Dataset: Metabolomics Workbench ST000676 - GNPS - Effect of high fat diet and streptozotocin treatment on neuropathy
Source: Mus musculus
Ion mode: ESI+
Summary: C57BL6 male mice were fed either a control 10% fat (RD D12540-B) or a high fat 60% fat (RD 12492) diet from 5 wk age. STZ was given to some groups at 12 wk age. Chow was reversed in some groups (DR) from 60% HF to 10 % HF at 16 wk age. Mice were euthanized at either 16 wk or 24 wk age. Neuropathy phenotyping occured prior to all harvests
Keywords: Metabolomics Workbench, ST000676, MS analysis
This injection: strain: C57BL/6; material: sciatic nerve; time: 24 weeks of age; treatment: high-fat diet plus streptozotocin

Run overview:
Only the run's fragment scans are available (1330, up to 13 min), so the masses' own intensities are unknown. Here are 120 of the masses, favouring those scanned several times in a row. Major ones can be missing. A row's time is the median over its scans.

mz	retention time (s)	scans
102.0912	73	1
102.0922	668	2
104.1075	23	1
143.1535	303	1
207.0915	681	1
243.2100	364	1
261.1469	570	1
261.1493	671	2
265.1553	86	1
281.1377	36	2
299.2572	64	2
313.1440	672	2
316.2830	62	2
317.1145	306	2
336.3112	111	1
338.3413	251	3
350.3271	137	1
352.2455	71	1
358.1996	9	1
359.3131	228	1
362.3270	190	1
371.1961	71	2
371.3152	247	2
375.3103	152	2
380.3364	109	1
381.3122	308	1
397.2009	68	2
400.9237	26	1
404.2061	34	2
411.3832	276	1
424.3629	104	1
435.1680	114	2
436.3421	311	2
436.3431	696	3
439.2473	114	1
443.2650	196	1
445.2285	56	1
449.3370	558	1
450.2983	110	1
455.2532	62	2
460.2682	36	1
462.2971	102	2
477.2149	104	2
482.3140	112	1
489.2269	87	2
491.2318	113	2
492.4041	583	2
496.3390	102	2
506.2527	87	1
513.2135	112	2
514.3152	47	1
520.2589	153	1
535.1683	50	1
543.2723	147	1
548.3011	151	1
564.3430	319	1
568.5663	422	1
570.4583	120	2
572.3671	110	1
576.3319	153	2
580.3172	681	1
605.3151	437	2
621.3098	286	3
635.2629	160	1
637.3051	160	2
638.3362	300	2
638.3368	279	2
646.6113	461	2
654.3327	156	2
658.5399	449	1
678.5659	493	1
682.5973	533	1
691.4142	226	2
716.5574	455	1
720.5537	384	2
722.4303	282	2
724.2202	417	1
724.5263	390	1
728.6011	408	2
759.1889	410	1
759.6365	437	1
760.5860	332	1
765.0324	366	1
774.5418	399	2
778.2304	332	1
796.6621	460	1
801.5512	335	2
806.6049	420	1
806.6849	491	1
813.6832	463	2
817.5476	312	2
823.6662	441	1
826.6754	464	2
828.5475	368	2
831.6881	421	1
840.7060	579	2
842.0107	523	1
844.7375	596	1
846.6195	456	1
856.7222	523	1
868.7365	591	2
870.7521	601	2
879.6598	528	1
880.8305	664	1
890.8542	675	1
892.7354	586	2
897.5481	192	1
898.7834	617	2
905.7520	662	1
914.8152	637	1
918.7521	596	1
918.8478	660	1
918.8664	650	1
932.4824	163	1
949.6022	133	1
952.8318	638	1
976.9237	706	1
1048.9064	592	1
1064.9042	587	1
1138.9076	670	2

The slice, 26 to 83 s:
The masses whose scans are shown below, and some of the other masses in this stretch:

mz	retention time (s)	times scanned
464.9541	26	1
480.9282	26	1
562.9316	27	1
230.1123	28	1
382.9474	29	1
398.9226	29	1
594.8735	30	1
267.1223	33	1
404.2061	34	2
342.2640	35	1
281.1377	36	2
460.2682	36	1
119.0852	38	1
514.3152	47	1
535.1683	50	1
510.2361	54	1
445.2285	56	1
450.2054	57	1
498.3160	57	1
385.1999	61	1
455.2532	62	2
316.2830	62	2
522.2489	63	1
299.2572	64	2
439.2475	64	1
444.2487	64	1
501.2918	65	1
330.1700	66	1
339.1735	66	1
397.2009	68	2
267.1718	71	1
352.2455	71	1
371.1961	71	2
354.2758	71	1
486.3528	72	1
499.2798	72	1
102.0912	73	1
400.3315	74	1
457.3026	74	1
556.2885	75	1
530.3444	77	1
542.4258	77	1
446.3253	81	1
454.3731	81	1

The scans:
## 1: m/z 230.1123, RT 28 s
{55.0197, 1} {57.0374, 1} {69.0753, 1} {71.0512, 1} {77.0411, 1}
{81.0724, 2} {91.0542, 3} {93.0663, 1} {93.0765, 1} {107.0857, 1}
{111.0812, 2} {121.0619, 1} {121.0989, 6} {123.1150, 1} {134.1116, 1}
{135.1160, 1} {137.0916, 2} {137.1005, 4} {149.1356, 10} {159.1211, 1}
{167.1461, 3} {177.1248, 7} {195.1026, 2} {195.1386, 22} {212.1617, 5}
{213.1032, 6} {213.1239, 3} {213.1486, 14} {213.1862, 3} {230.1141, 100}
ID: No formula scored well. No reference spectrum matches.

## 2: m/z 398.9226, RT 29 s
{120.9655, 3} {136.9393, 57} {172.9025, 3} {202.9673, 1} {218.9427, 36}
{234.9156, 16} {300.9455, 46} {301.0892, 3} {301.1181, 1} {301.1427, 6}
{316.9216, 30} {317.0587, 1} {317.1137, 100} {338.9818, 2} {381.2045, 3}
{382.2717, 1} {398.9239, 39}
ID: Reads as inorganic or metal-containing ion.

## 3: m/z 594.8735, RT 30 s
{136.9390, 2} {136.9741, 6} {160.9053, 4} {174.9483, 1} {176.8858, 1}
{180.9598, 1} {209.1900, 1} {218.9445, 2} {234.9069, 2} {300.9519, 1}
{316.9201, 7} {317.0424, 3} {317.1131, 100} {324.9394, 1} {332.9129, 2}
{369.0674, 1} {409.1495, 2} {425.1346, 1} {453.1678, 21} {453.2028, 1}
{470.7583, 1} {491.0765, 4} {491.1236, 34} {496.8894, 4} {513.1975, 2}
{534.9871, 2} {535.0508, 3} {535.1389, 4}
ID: Reads as inorganic or metal-containing ion. This scan alone may not settle the call.

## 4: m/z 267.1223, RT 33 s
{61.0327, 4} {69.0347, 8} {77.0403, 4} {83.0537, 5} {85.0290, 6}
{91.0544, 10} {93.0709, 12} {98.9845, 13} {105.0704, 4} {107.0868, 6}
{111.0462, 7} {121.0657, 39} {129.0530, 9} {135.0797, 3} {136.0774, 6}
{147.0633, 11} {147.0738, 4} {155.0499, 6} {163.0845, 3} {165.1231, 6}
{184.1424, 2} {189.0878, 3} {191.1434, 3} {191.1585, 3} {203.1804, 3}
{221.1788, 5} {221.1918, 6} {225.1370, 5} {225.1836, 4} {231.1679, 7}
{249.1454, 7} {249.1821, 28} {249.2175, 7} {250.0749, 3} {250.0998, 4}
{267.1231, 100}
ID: Ion formula probably C14H19O5+. This scan alone may not settle the call.

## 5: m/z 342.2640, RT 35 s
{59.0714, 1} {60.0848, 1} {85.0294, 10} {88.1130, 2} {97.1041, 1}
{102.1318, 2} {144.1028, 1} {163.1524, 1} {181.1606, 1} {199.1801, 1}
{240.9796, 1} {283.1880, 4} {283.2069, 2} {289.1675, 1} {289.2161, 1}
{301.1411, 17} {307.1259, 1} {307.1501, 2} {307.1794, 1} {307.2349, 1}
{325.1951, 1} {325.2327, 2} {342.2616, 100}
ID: [M+H]+ of CAR 12:1, C19H35NO4 (rule-based lipid annotation).
Peaks: 289.2161 = C19H29O2+ | 342.2616 = C19H36NO4+ (precursor)

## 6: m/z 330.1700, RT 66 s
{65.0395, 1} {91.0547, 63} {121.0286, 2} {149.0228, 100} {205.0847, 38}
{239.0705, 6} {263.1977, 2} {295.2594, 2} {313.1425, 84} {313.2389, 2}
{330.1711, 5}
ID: Composition C19H24NO4+; not identified further. Likely class: Benzene and substituted derivatives.
Peaks: 91.0547 = C7H7+ | 149.0228 = C8H5O3+ | 205.0847 = C12H13O3+ | 313.1425 = C19H21O4+ | 330.1711 = C19H24NO4+ (precursor)

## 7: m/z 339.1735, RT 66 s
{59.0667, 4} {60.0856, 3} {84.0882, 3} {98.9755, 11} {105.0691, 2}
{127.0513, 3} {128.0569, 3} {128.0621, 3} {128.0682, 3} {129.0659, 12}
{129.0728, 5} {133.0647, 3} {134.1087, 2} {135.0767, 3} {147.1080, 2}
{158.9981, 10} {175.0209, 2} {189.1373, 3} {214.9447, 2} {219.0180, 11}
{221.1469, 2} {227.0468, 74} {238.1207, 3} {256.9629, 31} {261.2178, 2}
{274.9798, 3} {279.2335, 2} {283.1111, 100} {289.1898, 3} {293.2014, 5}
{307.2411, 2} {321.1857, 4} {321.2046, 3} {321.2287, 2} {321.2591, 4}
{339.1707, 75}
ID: Neutral losses: C4H8 to 283.1111. Small ions: 129.0659 C5H9N2O2+. No formula scored well. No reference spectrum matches.

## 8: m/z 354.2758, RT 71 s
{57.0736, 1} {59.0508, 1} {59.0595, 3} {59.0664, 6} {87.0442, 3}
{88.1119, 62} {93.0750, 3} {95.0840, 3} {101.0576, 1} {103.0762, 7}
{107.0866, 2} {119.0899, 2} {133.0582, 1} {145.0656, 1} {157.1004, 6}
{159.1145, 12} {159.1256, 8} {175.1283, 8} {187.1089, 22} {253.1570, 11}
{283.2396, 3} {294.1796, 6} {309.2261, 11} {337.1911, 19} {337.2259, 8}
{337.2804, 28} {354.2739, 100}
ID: Small ions: 88.1119 C5H14N+, 87.0442 C4H7O2+, 59.0595 C2H7N2+. No formula scored well. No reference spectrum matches.

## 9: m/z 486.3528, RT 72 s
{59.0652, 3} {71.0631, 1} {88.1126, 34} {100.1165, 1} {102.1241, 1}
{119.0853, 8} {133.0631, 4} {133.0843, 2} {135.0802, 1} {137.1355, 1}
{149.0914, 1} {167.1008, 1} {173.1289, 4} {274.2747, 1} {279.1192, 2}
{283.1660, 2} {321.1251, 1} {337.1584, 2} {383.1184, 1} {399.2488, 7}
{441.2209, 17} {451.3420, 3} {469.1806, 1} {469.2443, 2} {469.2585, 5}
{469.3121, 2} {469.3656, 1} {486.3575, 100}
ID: Small ions: 119.0853 C9H11+, 88.1126 C5H14N+. No formula scored well. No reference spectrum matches.

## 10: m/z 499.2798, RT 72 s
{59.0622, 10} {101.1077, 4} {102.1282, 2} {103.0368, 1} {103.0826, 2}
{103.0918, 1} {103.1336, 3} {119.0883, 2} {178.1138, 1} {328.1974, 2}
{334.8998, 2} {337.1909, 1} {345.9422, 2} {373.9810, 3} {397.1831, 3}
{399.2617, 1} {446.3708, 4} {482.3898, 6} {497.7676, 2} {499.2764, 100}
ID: Small ions: 102.1282 C6H16N+, 101.1077 C5H13N2+. No formula scored well. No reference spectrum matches.

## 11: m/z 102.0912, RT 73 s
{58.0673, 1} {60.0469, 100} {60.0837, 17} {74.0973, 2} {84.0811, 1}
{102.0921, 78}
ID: Ion formula probably C5H12NO+.

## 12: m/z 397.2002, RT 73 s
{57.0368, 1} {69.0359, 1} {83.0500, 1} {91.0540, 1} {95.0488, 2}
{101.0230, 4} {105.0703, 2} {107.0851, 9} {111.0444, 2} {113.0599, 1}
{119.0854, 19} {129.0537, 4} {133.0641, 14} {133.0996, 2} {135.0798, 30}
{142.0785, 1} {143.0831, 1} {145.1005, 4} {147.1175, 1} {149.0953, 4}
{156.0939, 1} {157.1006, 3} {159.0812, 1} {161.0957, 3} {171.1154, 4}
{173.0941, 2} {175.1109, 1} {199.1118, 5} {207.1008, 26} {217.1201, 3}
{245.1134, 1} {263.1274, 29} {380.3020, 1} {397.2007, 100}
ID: Ion formula probably C24H29O5+.
Structure candidates for C24H30O6 [M+H-H2O]+, most likely first: Dimethyldibenzylidene sorbitol, Cc1ccc(C2OC3COC(c4ccc(C)c(C)c4)OC3C(C(O)CO)O2)cc1C 0.10 | Cc1cc(C)cc(C2OC3COC(c4cc(C)cc(C)c4)OC3C(C(O)CO)O2)c1 0.03 | other 0.87
Peaks: 83.0500 = C5H7O+ | 91.0540 = C7H7+ | 95.0488 = C6H7O+ | 101.0230 = C4H5O3+ | 105.0703 = C8H9+ | 107.0851 = C8H11+ | 111.0444 = C6H7O2+ | 119.0854 = C9H11+ | 129.0537 = C6H9O3+ | 133.0641 = C9H9O+ | 135.0798 = C9H11O+ | 145.1005 = C11H13+ | 149.0953 = C10H13O+ | 157.1006 = C12H13+ | 161.0957 = C11H13O+ | 199.1118 = C14H15O+ | 207.1008 = C12H15O3+ | 263.1274 = C15H19O4+ | 397.2007 = C24H29O5+ (precursor)

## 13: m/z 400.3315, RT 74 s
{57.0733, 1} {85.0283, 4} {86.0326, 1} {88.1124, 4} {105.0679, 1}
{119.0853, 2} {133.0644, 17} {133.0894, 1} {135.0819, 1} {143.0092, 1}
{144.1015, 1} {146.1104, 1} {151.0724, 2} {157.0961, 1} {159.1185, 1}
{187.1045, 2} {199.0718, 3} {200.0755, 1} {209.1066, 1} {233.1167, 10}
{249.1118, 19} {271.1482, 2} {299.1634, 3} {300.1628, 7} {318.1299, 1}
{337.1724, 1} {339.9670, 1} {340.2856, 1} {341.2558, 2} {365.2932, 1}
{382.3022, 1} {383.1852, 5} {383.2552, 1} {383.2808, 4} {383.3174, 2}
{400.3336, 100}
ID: Small ions: 119.0853 C9H11+, 88.1124 C5H14N+, 85.0283 C4H5O2+. No formula scored well. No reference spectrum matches.

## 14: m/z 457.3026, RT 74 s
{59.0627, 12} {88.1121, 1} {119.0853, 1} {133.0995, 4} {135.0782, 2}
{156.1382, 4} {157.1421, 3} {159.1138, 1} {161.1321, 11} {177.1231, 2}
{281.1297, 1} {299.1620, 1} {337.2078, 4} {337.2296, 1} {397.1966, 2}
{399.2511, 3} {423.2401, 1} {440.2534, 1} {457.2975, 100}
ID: Small ions: 161.1321 C12H17+, 156.1382 C9H18NO+, 119.0853 C9H11+, 88.1121 C5H14N+. No formula scored well. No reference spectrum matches.

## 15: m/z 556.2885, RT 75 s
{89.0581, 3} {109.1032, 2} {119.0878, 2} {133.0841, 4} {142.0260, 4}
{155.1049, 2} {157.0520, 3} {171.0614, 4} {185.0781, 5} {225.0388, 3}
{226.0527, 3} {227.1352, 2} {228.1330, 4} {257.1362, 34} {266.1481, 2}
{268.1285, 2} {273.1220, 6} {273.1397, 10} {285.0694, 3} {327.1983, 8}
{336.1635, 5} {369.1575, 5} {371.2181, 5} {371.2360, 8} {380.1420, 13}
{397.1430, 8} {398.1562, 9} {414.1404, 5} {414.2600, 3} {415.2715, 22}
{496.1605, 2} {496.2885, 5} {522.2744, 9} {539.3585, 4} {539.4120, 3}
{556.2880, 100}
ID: Ion formula probably C29H43NNaO8+. This ion alone may not settle the call.
Peaks: 142.0260 = C7H5NNaO+ | 155.1049 = C7H16NaO2+ | 157.0520 = C10H7NO+• | 185.0781 = C7H14NaO4+ | 225.0388 = C10H9O6+ | 257.1362 = C11H22NaO5+ | 371.2181 = C21H32NaO4+ | 380.1420 = C17H25NaO8+• | 398.1562 = C20H25NNaO6+ | 414.2600 = C23H37NNaO4+ | 415.2715 = C25H37NO4+• | 556.2880 = C29H43NNaO8+ (precursor)

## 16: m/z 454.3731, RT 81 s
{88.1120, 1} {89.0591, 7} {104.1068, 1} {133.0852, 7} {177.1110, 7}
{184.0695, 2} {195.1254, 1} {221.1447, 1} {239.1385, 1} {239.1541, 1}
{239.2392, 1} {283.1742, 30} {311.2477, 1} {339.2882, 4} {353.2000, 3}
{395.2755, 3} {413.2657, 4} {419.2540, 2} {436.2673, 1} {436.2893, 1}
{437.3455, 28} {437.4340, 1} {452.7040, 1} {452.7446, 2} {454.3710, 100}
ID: C23H52NO7+; most likely C23H48O7 as [M+NH4]+. No structure assigned. Likely class: Organooxygen compounds.
Structure candidates for C23H48O7 [M+NH4]+, most likely first: CCCCCCCCCCCOCCOCCOCCOCCOCCOCCO 0.39 | CCCCCCCCCC(C)OCCOCCOCCOCCOCCOCCO (in silico) 0.03 | other 0.58
Peaks: 89.0591 = C4H9O2+ | 133.0852 = C6H13O3+ | 177.1110 = C8H17O4+ | 283.1742 = C12H27O7+ | 339.2882 = C21H39O3+ | 437.3455 = C23H49O7+ | 454.3710 = C23H52NO7+ (precursor)

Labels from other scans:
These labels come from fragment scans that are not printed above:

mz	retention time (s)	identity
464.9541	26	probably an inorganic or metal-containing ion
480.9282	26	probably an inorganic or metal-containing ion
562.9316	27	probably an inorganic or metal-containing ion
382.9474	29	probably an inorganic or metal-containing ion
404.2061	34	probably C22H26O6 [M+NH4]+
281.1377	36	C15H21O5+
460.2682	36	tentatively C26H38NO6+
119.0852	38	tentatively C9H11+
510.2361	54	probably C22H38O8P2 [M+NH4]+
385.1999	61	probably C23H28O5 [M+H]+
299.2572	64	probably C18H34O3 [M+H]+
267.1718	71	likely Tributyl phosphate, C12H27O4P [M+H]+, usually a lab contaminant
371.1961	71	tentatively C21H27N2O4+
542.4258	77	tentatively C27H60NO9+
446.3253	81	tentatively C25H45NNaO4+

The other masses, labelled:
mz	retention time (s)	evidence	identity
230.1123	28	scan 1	unknown
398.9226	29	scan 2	probably an inorganic or metal-containing ion
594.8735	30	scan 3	probably an inorganic or metal-containing ion
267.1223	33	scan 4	tentatively C14H19O5+
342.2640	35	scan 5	CAR 12:1, C19H35NO4 [M+H]+
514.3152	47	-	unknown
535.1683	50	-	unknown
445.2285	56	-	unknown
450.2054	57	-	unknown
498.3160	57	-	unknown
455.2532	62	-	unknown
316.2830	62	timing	probably [M+NH4]+ of the molecule that gives 299.2572 (C18H34O3)
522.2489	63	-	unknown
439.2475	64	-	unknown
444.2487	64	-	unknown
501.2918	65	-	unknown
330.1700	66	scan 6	C19H24NO4+
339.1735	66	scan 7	unknown
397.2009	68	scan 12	tentatively C24H29O5+
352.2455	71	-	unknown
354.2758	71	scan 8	unknown
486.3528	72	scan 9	unknown
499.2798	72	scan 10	unknown
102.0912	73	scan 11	tentatively C5H12NO+
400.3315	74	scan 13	unknown
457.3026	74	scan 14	unknown
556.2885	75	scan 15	tentatively C29H43NNaO8+
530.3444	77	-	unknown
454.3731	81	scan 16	probably C23H48O7 [M+NH4]+

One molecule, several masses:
- At 64 s, 2 masses probably come from one molecule, C18H34O3: 299.2572 [M+H]+ and 316.2830 [M+NH4]+.